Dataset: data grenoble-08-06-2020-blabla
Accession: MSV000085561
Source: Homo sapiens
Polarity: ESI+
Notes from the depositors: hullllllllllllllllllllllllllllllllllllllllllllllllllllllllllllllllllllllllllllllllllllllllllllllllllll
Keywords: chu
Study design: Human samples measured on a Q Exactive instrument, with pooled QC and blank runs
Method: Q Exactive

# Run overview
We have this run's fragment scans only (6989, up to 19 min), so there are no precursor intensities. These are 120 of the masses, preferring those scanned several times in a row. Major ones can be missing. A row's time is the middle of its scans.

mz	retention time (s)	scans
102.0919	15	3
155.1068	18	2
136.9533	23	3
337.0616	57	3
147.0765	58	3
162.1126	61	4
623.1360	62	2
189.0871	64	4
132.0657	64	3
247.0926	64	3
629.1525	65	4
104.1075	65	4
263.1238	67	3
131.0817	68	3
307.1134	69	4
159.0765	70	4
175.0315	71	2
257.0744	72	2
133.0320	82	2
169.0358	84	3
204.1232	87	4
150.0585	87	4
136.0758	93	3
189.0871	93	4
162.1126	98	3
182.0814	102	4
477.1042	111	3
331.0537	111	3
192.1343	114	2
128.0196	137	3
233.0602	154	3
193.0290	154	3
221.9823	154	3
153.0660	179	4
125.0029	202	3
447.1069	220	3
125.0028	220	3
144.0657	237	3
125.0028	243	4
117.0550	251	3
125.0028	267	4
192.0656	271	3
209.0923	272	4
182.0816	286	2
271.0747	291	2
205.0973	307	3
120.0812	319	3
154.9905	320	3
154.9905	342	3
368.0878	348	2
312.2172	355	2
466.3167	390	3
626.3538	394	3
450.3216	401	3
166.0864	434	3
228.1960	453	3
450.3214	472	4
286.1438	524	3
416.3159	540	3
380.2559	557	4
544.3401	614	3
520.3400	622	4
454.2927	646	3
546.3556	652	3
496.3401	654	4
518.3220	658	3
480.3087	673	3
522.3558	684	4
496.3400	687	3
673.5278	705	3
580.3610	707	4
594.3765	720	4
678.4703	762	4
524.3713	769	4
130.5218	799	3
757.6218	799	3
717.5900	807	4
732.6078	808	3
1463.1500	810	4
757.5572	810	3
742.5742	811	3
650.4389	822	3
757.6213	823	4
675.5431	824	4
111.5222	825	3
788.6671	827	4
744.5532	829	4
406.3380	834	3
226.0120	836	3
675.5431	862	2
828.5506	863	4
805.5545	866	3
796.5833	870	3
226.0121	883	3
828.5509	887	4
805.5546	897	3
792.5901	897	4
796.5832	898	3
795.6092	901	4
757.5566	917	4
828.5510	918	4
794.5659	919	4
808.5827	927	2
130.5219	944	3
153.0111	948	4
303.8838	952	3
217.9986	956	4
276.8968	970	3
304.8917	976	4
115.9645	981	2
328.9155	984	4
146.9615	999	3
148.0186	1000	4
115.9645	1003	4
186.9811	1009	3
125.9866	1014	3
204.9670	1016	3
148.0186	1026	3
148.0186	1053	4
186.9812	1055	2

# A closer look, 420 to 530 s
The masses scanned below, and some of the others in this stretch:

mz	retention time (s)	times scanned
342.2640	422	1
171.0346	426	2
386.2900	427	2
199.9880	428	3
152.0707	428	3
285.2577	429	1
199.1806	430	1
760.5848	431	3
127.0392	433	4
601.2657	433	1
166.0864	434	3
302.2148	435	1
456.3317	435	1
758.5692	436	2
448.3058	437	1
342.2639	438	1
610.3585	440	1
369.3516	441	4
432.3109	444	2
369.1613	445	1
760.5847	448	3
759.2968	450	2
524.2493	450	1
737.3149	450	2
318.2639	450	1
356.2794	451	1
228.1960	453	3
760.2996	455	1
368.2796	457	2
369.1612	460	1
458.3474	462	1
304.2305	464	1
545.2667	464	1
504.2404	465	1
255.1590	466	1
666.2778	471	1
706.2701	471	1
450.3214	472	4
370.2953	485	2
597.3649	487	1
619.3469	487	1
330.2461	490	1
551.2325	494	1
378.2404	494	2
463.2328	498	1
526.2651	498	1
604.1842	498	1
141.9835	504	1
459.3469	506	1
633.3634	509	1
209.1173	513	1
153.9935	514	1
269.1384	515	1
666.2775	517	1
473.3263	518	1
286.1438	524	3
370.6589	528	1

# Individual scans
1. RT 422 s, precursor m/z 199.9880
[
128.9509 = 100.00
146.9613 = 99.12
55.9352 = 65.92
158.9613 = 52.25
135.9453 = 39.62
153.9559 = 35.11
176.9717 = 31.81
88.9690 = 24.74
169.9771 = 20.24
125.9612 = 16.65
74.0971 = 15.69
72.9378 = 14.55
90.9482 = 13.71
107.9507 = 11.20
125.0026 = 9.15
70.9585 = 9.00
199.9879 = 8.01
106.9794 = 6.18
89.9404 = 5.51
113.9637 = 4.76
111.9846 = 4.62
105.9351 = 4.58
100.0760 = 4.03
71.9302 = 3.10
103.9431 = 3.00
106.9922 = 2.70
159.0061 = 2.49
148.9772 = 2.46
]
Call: Reads as inorganic or metal-containing ion.

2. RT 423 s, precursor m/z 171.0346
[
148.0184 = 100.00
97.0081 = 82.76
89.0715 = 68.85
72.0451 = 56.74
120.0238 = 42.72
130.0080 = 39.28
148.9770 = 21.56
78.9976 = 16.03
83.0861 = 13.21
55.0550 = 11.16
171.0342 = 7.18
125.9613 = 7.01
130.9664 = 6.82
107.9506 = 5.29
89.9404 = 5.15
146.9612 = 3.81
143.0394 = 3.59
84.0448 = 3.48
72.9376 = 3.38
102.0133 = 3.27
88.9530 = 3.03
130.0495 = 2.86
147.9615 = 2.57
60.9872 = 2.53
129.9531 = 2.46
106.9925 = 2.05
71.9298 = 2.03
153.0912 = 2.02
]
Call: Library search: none. Formula: undetermined.

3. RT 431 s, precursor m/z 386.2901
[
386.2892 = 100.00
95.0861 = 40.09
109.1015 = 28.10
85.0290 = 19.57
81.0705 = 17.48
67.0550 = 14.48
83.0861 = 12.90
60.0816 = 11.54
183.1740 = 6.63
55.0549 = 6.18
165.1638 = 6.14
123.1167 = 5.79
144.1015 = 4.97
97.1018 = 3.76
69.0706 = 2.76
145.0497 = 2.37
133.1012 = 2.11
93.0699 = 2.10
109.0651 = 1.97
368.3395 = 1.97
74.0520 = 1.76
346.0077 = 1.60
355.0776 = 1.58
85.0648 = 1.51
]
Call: Level 3: CAR 14:1;O | C21H39NO5 | [M+H]+. Only the carbons, unsaturation and extra oxygens of the chain are known.
Annotated peaks: 55.0549: C4H7+ | 60.0816: C3H10N+ | 67.0550: C5H7+ | 69.0706: C5H9+ | 81.0705: C6H9+ | 83.0861: C6H11+ | 85.0290: C4H5O2+ | 93.0699: C7H9+ | 95.0861: C7H11+ | 97.1018: C7H13+ | 109.0651: C7H9O+ | 109.1015: C8H13+ | 123.1167: C9H15+ | 133.1012: C10H13+ | 144.1015: C7H14NO2+ | 145.0497: C6H9O4+ | 165.1638: C12H21+ | 386.2892: C21H40NO5+ (precursor)

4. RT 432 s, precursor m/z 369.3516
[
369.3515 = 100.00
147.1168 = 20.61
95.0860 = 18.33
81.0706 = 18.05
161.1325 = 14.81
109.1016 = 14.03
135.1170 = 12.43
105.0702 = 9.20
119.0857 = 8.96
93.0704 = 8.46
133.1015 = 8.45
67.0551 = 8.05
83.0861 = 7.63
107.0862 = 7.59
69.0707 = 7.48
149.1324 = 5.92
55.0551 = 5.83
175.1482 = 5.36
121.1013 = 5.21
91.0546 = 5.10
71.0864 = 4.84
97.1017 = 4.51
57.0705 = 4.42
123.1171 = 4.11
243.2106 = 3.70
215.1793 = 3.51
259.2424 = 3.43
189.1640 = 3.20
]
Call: Ion formula C27H45+; adduct and structure open. Likely class: Steroids and steroid derivatives.
Annotated peaks: 55.0551: C4H7+ | 57.0705: C4H9+ | 67.0551: C5H7+ | 69.0707: C5H9+ | 71.0864: C5H11+ | 81.0706: C6H9+ | 83.0861: C6H11+ | 91.0546: C7H7+ | 93.0704: C7H9+ | 95.0860: C7H11+ | 97.1017: C7H13+ | 105.0702: C8H9+ | 107.0862: C8H11+ | 109.1016: C8H13+ | 119.0857: C9H11+ | 121.1013: C9H13+ | 123.1171: C9H15+ | 133.1015: C10H13+ | 135.1170: C10H15+ | 147.1168: C11H15+ | 149.1324: C11H17+ | 161.1325: C12H17+ | 175.1482: C13H19+ | 189.1640: C14H21+ | 215.1793: C16H23+ | 259.2424: C19H31+ | 369.3515: C27H45+ (precursor)
Chance of each structure: Cholestan-3-One, CC(C)CCCC(C)C1CCC2C3CCC4CC(=O)CCC4(C)C3CCC12C as [M+H-H2O]+ (18%) | 5-beta-cholestan-3-beta,6-beta-diol, CC(C)CCCC(C)C1CCC2C3CC(O)C4CC(O)CCC4(C)C3CCC12C as [M+H-2H2O]+ (7%) | 5beta-cholestane-3alpha,7alpha-diol, CC(C)CCCC(C)C1CCC2C3C(O)CC4CC(O)CCC4(C)C3CCC12C as [M+H-2H2O]+ (6%) | 5alpha-Hydroxycholesterol, CC(C)CCCC(C)C1CCC2C3CCC4(O)CC(O)CCC4(C)C3CCC12C as [M+H-2H2O]+ (6%) | CC(C)CCCC(C)C1CCC2C3CCC4CC(O)CC(O)C4(C)C3CCC12C as [M+H-2H2O]+ (5%) | not listed (58%)

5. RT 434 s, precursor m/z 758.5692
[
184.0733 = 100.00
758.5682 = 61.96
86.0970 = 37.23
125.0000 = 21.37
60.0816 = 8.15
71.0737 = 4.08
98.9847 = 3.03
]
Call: Fragments are those of a phosphatidylcholine. Mass fits PC 34:2, C42H80NO8P, as [M+H]+. Sum composition; the individual chains are not resolved.
Annotated peaks: 60.0816: C3H10N+ | 86.0970: C5H12N+ | 125.0000: C2H6O4P+ | 184.0733: C5H15NO4P+ | 758.5682: C42H81NO8P+ (precursor)

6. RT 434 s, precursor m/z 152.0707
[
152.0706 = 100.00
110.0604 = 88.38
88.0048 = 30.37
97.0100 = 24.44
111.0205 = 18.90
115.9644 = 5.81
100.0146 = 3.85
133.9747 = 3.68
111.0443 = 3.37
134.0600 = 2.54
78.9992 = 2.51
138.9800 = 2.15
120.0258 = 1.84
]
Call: C8H9NO2, seen as [M+H]+; assigned to Acetaminophen, CC(=O)Nc1ccc(O)cc1.
Annotated peaks: 110.0604: C6H8NO+ (C2H2O lost) | 152.0706: C8H10NO2+ (precursor)
Chance of each structure for C8H9NO2 [M+H]+: Acetaminophen, CC(=O)Nc1ccc(O)cc1 (96%) | not listed (4%)

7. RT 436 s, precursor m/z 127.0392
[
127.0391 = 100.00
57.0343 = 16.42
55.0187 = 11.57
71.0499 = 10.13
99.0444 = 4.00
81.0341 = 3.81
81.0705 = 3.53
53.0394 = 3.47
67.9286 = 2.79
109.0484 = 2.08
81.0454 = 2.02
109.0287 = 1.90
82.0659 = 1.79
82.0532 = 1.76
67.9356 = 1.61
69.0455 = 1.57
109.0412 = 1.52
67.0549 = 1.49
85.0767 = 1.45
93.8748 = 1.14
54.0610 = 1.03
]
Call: Ion formula C6H7O3+; adduct and structure open.
Annotated peaks: 53.0394: C4H5+ (C2H2O3 lost) | 55.0187: C3H3O+ (C3H4O2 lost) | 57.0343: C3H5O+ (C3H2O2 lost) | 71.0499: C4H7O+ (C2O2 lost) | 81.0341: C5H5O+ (CH2O2 lost) | 99.0444: C5H7O2+ (CO lost) | 109.0287: C6H5O2+ (H2O lost) | 127.0391: C6H7O3+ (precursor)

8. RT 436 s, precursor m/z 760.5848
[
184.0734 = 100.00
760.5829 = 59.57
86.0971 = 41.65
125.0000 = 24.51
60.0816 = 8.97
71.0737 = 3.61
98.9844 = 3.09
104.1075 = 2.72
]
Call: Fragments are those of a phosphatidylcholine. Mass fits PC 34:1, C42H82NO8P, as [M+H]+.
Annotated peaks: 60.0816: C3H10N+ | 86.0971: C5H12N+ | 125.0000: C2H6O4P+ | 184.0734: C5H15NO4P+ | 760.5829: C42H83NO8P+ (precursor)

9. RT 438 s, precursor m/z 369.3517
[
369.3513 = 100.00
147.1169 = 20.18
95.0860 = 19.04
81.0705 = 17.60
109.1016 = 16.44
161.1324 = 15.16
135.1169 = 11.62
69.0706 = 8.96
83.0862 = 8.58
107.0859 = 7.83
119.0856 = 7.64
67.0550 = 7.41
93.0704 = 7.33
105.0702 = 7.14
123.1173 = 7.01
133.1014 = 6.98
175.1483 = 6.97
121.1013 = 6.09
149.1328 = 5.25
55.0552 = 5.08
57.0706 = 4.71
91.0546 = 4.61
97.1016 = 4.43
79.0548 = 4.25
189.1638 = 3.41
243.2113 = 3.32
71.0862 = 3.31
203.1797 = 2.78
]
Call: Ion formula C27H45+; adduct and structure open. Likely class: Steroids and steroid derivatives.
Annotated peaks: 55.0552: C4H7+ | 57.0706: C4H9+ | 67.0550: C5H7+ | 69.0706: C5H9+ | 71.0862: C5H11+ | 79.0548: C6H7+ | 81.0705: C6H9+ | 83.0862: C6H11+ | 91.0546: C7H7+ | 93.0704: C7H9+ | 95.0860: C7H11+ | 97.1016: C7H13+ | 105.0702: C8H9+ | 107.0859: C8H11+ | 109.1016: C8H13+ | 119.0856: C9H11+ | 121.1013: C9H13+ | 123.1173: C9H15+ | 133.1014: C10H13+ | 135.1169: C10H15+ | 147.1169: C11H15+ | 149.1328: C11H17+ | 161.1324: C12H17+ | 175.1483: C13H19+ | 189.1638: C14H21+ | 203.1797: C15H23+ | 243.2113: C18H27+ | 369.3513: C27H45+ (precursor)

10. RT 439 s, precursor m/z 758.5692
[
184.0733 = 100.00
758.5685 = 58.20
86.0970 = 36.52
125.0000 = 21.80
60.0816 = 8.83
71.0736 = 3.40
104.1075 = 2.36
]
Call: PC 34:2, C42H80NO8P, [M+H]+; phosphatidylcholine by its class-specific fragments. Only the total of carbons and double bonds is known.
Annotated peaks: 60.0816: C3H10N+ | 86.0970: C5H12N+ | 125.0000: C2H6O4P+ | 184.0733: C5H15NO4P+ | 758.5685: C42H81NO8P+ (precursor)

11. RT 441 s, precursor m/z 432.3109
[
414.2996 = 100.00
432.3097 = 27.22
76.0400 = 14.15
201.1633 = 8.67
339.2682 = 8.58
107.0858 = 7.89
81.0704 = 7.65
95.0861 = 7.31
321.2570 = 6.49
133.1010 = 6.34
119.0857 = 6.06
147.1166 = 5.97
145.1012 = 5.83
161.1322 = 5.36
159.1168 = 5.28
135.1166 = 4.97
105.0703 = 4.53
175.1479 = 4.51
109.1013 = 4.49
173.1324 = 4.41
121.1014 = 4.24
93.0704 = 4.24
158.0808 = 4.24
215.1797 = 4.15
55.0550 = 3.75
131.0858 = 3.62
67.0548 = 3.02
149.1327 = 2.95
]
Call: [M+H-H2O]+, C26H43NO5, CC(CCC(=O)NCC(=O)O)C1CCC2C3C(O)CC4CC(O)CCC4(C)C3CCC12C, Glycoursodeoxycholic acid [level 2]. (Lipids and lipid-like molecules / Steroids and steroid derivatives).
Annotated peaks: 76.0400: C2H6NO2+ | 81.0704: C6H9+ | 93.0704: C7H9+ | 95.0861: C7H11+ | 105.0703: C8H9+ | 107.0858: C8H11+ | 109.1013: C8H13+ | 119.0857: C9H11+ | 121.1014: C9H13+ | 133.1010: C10H13+ | 135.1166: C10H15+ | 145.1012: C11H13+ | 147.1166: C11H15+ | 149.1327: C11H17+ | 158.0808: C7H12NO3+ (*C(C)CCC(=O)NCC(=O)O) | 159.1168: C12H15+ | 161.1322: C12H17+ | 173.1324: C13H17+ | 175.1479: C13H19+ | 215.1797: C16H23+ | 432.3097: C26H42NO4+ (precursor)

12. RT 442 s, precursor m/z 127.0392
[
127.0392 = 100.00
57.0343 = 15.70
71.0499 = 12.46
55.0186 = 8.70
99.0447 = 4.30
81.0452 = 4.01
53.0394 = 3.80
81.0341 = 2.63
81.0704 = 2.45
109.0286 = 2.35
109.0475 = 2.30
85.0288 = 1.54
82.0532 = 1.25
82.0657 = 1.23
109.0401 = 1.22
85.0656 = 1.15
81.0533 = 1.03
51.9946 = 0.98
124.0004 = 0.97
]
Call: Ion formula C6H7O3+; adduct and structure open.
Annotated peaks: 53.0394: C4H5+ (C2H2O3 lost) | 55.0186: C3H3O+ (C3H4O2 lost) | 57.0343: C3H5O+ (C3H2O2 lost) | 71.0499: C4H7O+ (C2O2 lost) | 81.0341: C5H5O+ (CH2O2 lost) | 85.0288: C4H5O2+ (C2H2O lost) | 99.0447: C5H7O2+ (CO lost) | 109.0286: C6H5O2+ (H2O lost) | 127.0392: C6H7O3+ (precursor)

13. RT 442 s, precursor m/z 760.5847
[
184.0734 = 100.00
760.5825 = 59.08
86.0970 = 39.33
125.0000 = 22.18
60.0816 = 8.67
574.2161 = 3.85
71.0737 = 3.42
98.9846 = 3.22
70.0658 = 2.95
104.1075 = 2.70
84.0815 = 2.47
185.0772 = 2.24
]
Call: Level 3: PC 34:1 | C42H82NO8P | [M+H]+.
Annotated peaks: 60.0816: C3H10N+ | 86.0970: C5H12N+ | 125.0000: C2H6O4P+ | 184.0734: C5H15NO4P+ | 760.5825: C42H83NO8P+ (precursor)

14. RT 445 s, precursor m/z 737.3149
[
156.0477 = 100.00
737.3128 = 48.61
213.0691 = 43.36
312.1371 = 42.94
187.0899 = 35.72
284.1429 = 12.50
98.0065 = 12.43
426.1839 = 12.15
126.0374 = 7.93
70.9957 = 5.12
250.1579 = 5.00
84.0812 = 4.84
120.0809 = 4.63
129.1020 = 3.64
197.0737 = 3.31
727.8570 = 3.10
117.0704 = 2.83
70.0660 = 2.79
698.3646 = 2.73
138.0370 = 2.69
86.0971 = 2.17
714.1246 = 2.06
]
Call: C37H49N6O6S2+; most likely C37H48N6O6S2 as [M+H]+. No structure assigned. Likely class: Carboxylic acids and derivatives.
Annotated peaks: 70.9957: C3H3S+ | 84.0812: C5H10N+ | 98.0065: C4H4NS+ | 120.0809: C8H10N+ | 126.0374: C6H8NS+ | 156.0477: C7H10NOS+ | 187.0899: C8H15N2OS+ | 284.1429: C13H22N3O2S+ | 426.1839: C26H24N3O3+ | 737.3128: C37H49N6O6S2+ (precursor)
Chance of each structure for C37H48N6O6S2 [M+H]+: Hydroxy Ritonavir, CC(C)C(NC(=O)N(C)Cc1csc(C(C)(C)O)n1)C(=O)NC(Cc1ccccc1)CC(O)C(Cc1ccccc1)NC(=O)OCc1cncs1 (24%) | CC(CO)c1nc(CN(C)C(=O)NC(C(=O)NC(Cc2ccccc2)CC(O)C(Cc2ccccc2)NC(=O)OCc2cncs2)C(C)C)cs1 (in silico) (11%) | not listed (65%)

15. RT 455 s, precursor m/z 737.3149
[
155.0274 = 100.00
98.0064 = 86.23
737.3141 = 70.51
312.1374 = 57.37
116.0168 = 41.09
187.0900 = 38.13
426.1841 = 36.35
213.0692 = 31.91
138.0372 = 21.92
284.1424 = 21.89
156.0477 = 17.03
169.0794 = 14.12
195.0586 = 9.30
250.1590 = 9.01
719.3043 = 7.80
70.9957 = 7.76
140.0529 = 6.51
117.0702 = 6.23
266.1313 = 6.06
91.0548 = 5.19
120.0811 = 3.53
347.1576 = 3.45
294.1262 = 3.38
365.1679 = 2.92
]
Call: [M+H]+ of C37H48N6O6S2; best candidate, uncertain: Hydroxy Ritonavir, CC(C)C(NC(=O)N(C)Cc1csc(C(C)(C)O)n1)C(=O)NC(Cc1ccccc1)CC(O)C(Cc1ccccc1)NC(=O)OCc1cncs1. Likely class: Carboxylic acids and derivatives.
Annotated peaks: 70.9957: C3H3S+ | 91.0548: C7H7+ | 98.0064: C4H4NS+ | 116.0168: C4H6NOS+ | 117.0702: C9H9+ | 138.0372: C7H8NS+ | 140.0529: C7H10NS+ | 155.0274: C6H7N2OS+ | 156.0477: C7H10NOS+ | 169.0794: C8H13N2S+ | 187.0900: C8H15N2OS+ | 195.0586: C9H11N2OS+ | 213.0692: C9H13N2O2S+ | 250.1590: C10H24N3O2S+ | 737.3141: C37H49N6O6S2+ (precursor)
Chance of each structure for C37H48N6O6S2 [M+H]+: Hydroxy Ritonavir, CC(C)C(NC(=O)N(C)Cc1csc(C(C)(C)O)n1)C(=O)NC(Cc1ccccc1)CC(O)C(Cc1ccccc1)NC(=O)OCc1cncs1 (51%) | CC(C)C(NC(=O)N(C)Cc1csc(C(C)(C)O)n1)C(=O)NC(Cc1ccccc1)C(O)CC(Cc1ccccc1)NC(=O)OCc1cncs1 (in silico) (3%) | not listed (46%)

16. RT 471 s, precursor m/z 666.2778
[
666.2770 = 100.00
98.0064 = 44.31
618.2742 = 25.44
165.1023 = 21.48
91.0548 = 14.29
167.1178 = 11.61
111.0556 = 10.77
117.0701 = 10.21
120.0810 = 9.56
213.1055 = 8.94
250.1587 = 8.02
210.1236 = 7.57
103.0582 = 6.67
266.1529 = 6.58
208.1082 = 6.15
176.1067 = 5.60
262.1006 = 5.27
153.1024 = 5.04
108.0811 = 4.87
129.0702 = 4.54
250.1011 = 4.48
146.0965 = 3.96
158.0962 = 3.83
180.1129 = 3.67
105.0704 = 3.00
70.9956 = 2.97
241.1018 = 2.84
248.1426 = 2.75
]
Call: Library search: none. Formula: undetermined. Low-mass fragments fit 146.0965 C10H12N+, 129.0702 C10H9+, 120.0810 C8H10N+, 117.0701 C9H9+, 111.0556 C5H7N2O+, 108.0811 C7H10N+, 105.0704 C8H9+, 91.0548 C7H7+.

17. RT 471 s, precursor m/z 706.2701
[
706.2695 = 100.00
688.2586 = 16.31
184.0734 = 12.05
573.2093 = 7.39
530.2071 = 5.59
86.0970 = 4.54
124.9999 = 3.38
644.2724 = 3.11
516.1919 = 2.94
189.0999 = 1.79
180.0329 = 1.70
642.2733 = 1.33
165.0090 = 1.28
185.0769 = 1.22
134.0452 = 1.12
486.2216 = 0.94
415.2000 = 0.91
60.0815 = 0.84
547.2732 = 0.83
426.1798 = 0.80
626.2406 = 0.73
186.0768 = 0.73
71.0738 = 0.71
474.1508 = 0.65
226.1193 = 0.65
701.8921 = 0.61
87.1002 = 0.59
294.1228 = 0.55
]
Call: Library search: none. Formula: undetermined. Low-mass fragments fit 86.0970 C5H12N+, 60.0815 C3H10N+.

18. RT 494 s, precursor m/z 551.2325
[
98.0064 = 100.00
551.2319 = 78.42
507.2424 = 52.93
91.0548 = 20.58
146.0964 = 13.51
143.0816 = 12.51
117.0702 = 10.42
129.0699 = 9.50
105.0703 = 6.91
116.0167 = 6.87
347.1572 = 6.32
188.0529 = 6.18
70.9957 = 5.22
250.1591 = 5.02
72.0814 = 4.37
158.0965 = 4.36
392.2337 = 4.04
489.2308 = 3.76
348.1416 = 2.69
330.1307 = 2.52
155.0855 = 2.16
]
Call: Likely CC(C)C1NC(=O)N(C(Cc2ccccc2)CC(O)C(Cc2ccccc2)NC(=O)OCc2cncs2)C1=O (C29H34N4O5S, [M+H]+).
Annotated peaks: 70.9957: C3H3S+ | 72.0814: C4H10N+ valine immonium | 91.0548: C7H7+ benzyl/tropylium | 98.0064: C4H4NS+ (*Cc1cncs1) | 105.0703: C8H9+ | 116.0167: C4H6NOS+ (*OCc1cncs1) | 117.0702: C9H9+ | 129.0699: C10H9+ | 143.0816: C6H11N2O2+ (*N1C(=O)NC(C(C)C)C1=O) | 146.0964: C10H12N+ | 158.0965: C11H12N+ | 188.0529: C11H10NS+ | 392.2337: C24H30N3O2+ | 551.2319: C29H35N4O5S+ (precursor)
Chance of each structure for C29H34N4O5S [M+H]+: CC(C)C1NC(=O)N(C(Cc2ccccc2)CC(O)C(Cc2ccccc2)NC(=O)OCc2cncs2)C1=O (77%) | CC(C)C1NC(=O)N(C(Cc2ccccc2)CC(O)C(Cc2ccccc2)N(Cc2cncs2)C(=O)O)C1=O (3%) | not listed (20%)

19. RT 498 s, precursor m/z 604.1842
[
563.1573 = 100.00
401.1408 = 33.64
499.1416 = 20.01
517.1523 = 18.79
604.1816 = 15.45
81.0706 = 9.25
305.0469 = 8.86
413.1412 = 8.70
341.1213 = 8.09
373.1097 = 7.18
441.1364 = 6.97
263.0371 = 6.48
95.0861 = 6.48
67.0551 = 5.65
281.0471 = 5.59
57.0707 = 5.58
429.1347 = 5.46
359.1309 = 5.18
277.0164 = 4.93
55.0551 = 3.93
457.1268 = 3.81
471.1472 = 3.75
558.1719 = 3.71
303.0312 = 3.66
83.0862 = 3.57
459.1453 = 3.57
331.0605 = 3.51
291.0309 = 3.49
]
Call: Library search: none. Formula: undetermined. Low-mass fragments fit 95.0861 C7H11+, 81.0706 C6H9+.

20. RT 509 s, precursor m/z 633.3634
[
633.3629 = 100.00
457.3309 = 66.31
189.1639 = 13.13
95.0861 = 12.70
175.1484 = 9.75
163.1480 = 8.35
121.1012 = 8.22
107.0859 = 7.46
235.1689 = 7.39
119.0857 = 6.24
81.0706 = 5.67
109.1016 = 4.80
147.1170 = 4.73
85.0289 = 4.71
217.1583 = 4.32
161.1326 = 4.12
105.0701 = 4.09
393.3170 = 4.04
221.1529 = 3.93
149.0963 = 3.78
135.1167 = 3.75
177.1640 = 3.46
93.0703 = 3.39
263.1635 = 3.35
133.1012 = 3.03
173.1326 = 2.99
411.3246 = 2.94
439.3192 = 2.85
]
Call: C35H53O10+; most likely C35H52O10 as [M+H]+. No structure assigned.

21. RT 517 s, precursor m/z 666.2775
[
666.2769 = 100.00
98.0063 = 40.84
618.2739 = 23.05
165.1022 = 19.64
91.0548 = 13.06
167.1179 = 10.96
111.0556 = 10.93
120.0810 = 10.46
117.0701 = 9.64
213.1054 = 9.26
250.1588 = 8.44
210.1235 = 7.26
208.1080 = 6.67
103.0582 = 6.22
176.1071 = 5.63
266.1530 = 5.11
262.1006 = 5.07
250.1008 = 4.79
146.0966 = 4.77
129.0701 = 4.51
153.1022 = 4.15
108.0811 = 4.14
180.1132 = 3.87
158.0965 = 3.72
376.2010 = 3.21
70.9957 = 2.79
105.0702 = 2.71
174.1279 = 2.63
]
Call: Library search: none. Formula: undetermined. Low-mass fragments fit 174.1279 C12H16N+, 158.0965 C11H12N+, 146.0966 C10H12N+, 129.0701 C10H9+, 120.0810 C8H10N+, 117.0701 C9H9+, 111.0556 C5H7N2O+, 108.0811 C7H10N+, 105.0702 C8H9+, 91.0548 C7H7+.

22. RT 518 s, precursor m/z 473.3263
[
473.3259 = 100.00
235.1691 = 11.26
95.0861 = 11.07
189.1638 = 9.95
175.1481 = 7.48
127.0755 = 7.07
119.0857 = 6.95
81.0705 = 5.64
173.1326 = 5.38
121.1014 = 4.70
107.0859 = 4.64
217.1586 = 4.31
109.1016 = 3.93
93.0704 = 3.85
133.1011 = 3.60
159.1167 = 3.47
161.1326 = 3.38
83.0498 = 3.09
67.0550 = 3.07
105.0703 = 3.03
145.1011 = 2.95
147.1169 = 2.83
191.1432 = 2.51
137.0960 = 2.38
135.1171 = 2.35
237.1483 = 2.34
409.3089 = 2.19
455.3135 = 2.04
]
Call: C29H45O5+; most likely C29H44O5 as [M+H]+. No structure assigned. Likely class: Prenol lipids.
Annotated peaks: 67.0550: C5H7+ | 81.0705: C6H9+ | 83.0498: C5H7O+ | 93.0704: C7H9+ | 95.0861: C7H11+ | 105.0703: C8H9+ | 107.0859: C8H11+ | 109.1016: C8H13+ | 119.0857: C9H11+ | 121.1014: C9H13+ | 127.0755: C7H11O2+ | 133.1011: C10H13+ | 135.1171: C10H15+ | 137.0960: C9H13O+ | 145.1011: C11H13+ | 147.1169: C11H15+ | 159.1167: C12H15+ | 161.1326: C12H17+ | 173.1326: C13H17+ | 175.1481: C13H19+ | 189.1638: C14H21+ | 191.1432: C13H19O+ | 473.3259: C29H45O5+ (precursor)

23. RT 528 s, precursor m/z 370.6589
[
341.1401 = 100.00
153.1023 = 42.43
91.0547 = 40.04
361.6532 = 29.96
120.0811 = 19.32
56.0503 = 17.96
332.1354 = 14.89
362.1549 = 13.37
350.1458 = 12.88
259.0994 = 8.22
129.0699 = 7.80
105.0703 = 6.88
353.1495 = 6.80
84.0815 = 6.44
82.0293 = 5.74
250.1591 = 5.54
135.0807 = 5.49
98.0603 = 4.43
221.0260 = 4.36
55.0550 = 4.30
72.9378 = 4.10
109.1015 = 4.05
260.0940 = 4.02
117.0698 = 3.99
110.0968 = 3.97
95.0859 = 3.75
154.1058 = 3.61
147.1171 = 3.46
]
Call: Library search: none. Formula: undetermined. Low-mass fragments fit 135.0807 C9H11O+, 129.0699 C10H9+, 120.0811 C8H10N+, 105.0703 C8H9+, 91.0547 C7H7+, 84.0815 C5H10N+, 82.0293 C4H4NO+.

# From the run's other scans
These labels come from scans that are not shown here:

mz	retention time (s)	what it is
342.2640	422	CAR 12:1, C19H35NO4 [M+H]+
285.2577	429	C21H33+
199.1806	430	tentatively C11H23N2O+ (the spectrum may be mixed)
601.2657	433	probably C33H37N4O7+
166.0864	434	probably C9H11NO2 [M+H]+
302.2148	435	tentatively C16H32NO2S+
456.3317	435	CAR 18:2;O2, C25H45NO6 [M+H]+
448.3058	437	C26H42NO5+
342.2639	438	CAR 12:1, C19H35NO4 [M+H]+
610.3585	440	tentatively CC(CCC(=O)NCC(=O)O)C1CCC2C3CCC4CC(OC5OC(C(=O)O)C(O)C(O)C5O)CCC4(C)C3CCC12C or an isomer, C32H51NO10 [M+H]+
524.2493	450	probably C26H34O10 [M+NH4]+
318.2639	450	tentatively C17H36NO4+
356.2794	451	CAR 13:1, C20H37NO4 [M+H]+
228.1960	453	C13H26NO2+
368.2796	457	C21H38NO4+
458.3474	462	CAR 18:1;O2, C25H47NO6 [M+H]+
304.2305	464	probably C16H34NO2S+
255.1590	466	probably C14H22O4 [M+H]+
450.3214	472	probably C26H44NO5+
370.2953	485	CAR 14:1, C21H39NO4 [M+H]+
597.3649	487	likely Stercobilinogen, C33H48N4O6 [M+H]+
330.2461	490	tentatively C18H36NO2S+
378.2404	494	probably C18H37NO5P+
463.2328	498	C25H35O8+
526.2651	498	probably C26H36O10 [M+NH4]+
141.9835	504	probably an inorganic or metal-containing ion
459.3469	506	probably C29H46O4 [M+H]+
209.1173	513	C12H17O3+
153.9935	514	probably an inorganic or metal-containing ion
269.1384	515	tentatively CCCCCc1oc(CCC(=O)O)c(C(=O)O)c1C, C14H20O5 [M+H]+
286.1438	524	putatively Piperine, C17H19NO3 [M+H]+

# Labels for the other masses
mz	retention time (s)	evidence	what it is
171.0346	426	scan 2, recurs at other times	unknown (perhaps background, or a peak's tail)
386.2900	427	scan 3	CAR 14:1;O, C21H39NO5 [M+H]+
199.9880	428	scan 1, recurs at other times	probably an inorganic or metal-containing ion (perhaps background, or a peak's tail)
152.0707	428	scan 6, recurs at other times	Acetaminophen, C8H9NO2 [M+H]+ (perhaps background, or a peak's tail)
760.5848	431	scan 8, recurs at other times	PC 34:1, C42H82NO8P [M+H]+ (perhaps background, or a peak's tail)
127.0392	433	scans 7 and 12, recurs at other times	C6H7O3+ (perhaps background, or a peak's tail)
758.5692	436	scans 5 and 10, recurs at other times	PC 34:2, C42H80NO8P [M+H]+ (perhaps background, or a peak's tail)
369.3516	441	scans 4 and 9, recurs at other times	C27H45+ (perhaps background, or a peak's tail)
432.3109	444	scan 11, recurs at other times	putatively Glycoursodeoxycholic acid, C26H43NO5 [M+H-H2O]+ (perhaps background, or a peak's tail)
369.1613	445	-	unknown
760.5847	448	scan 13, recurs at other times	PC 34:1, C42H82NO8P [M+H]+ (perhaps background, or a peak's tail)
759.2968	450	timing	probably [M+Na]+ of the molecule that gives 737.3149 (tentatively Hydroxy Ritonavir)
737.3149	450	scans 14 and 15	tentatively Hydroxy Ritonavir, C37H48N6O6S2 [M+H]+
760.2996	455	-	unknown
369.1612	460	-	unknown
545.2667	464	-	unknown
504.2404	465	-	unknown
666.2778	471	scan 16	unknown
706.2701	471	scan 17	unknown
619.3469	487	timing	probably [M+Na]+ of the molecule that gives 597.3649 (likely Stercobilinogen)
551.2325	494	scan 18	likely CC(C)C1NC(=O)N(C(Cc2ccccc2)CC(O)C(Cc2ccccc2)NC(=O)OCc2cncs2)C1=O, C29H34N4O5S [M+H]+
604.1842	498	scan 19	unknown
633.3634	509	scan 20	probably C35H52O10 [M+H]+
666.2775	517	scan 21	unknown
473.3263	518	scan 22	probably C29H44O5 [M+H]+
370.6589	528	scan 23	unknown

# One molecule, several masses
- At 450 s, 2 masses probably come from one molecule, tentatively Hydroxy Ritonavir (C37H48N6O6S2): 737.3149 [M+H]+ and 759.2968 [M+Na]+.
- At 487 s, 2 masses probably come from one molecule, likely Stercobilinogen (C33H48N4O6): 597.3649 [M+H]+ and 619.3469 [M+Na]+.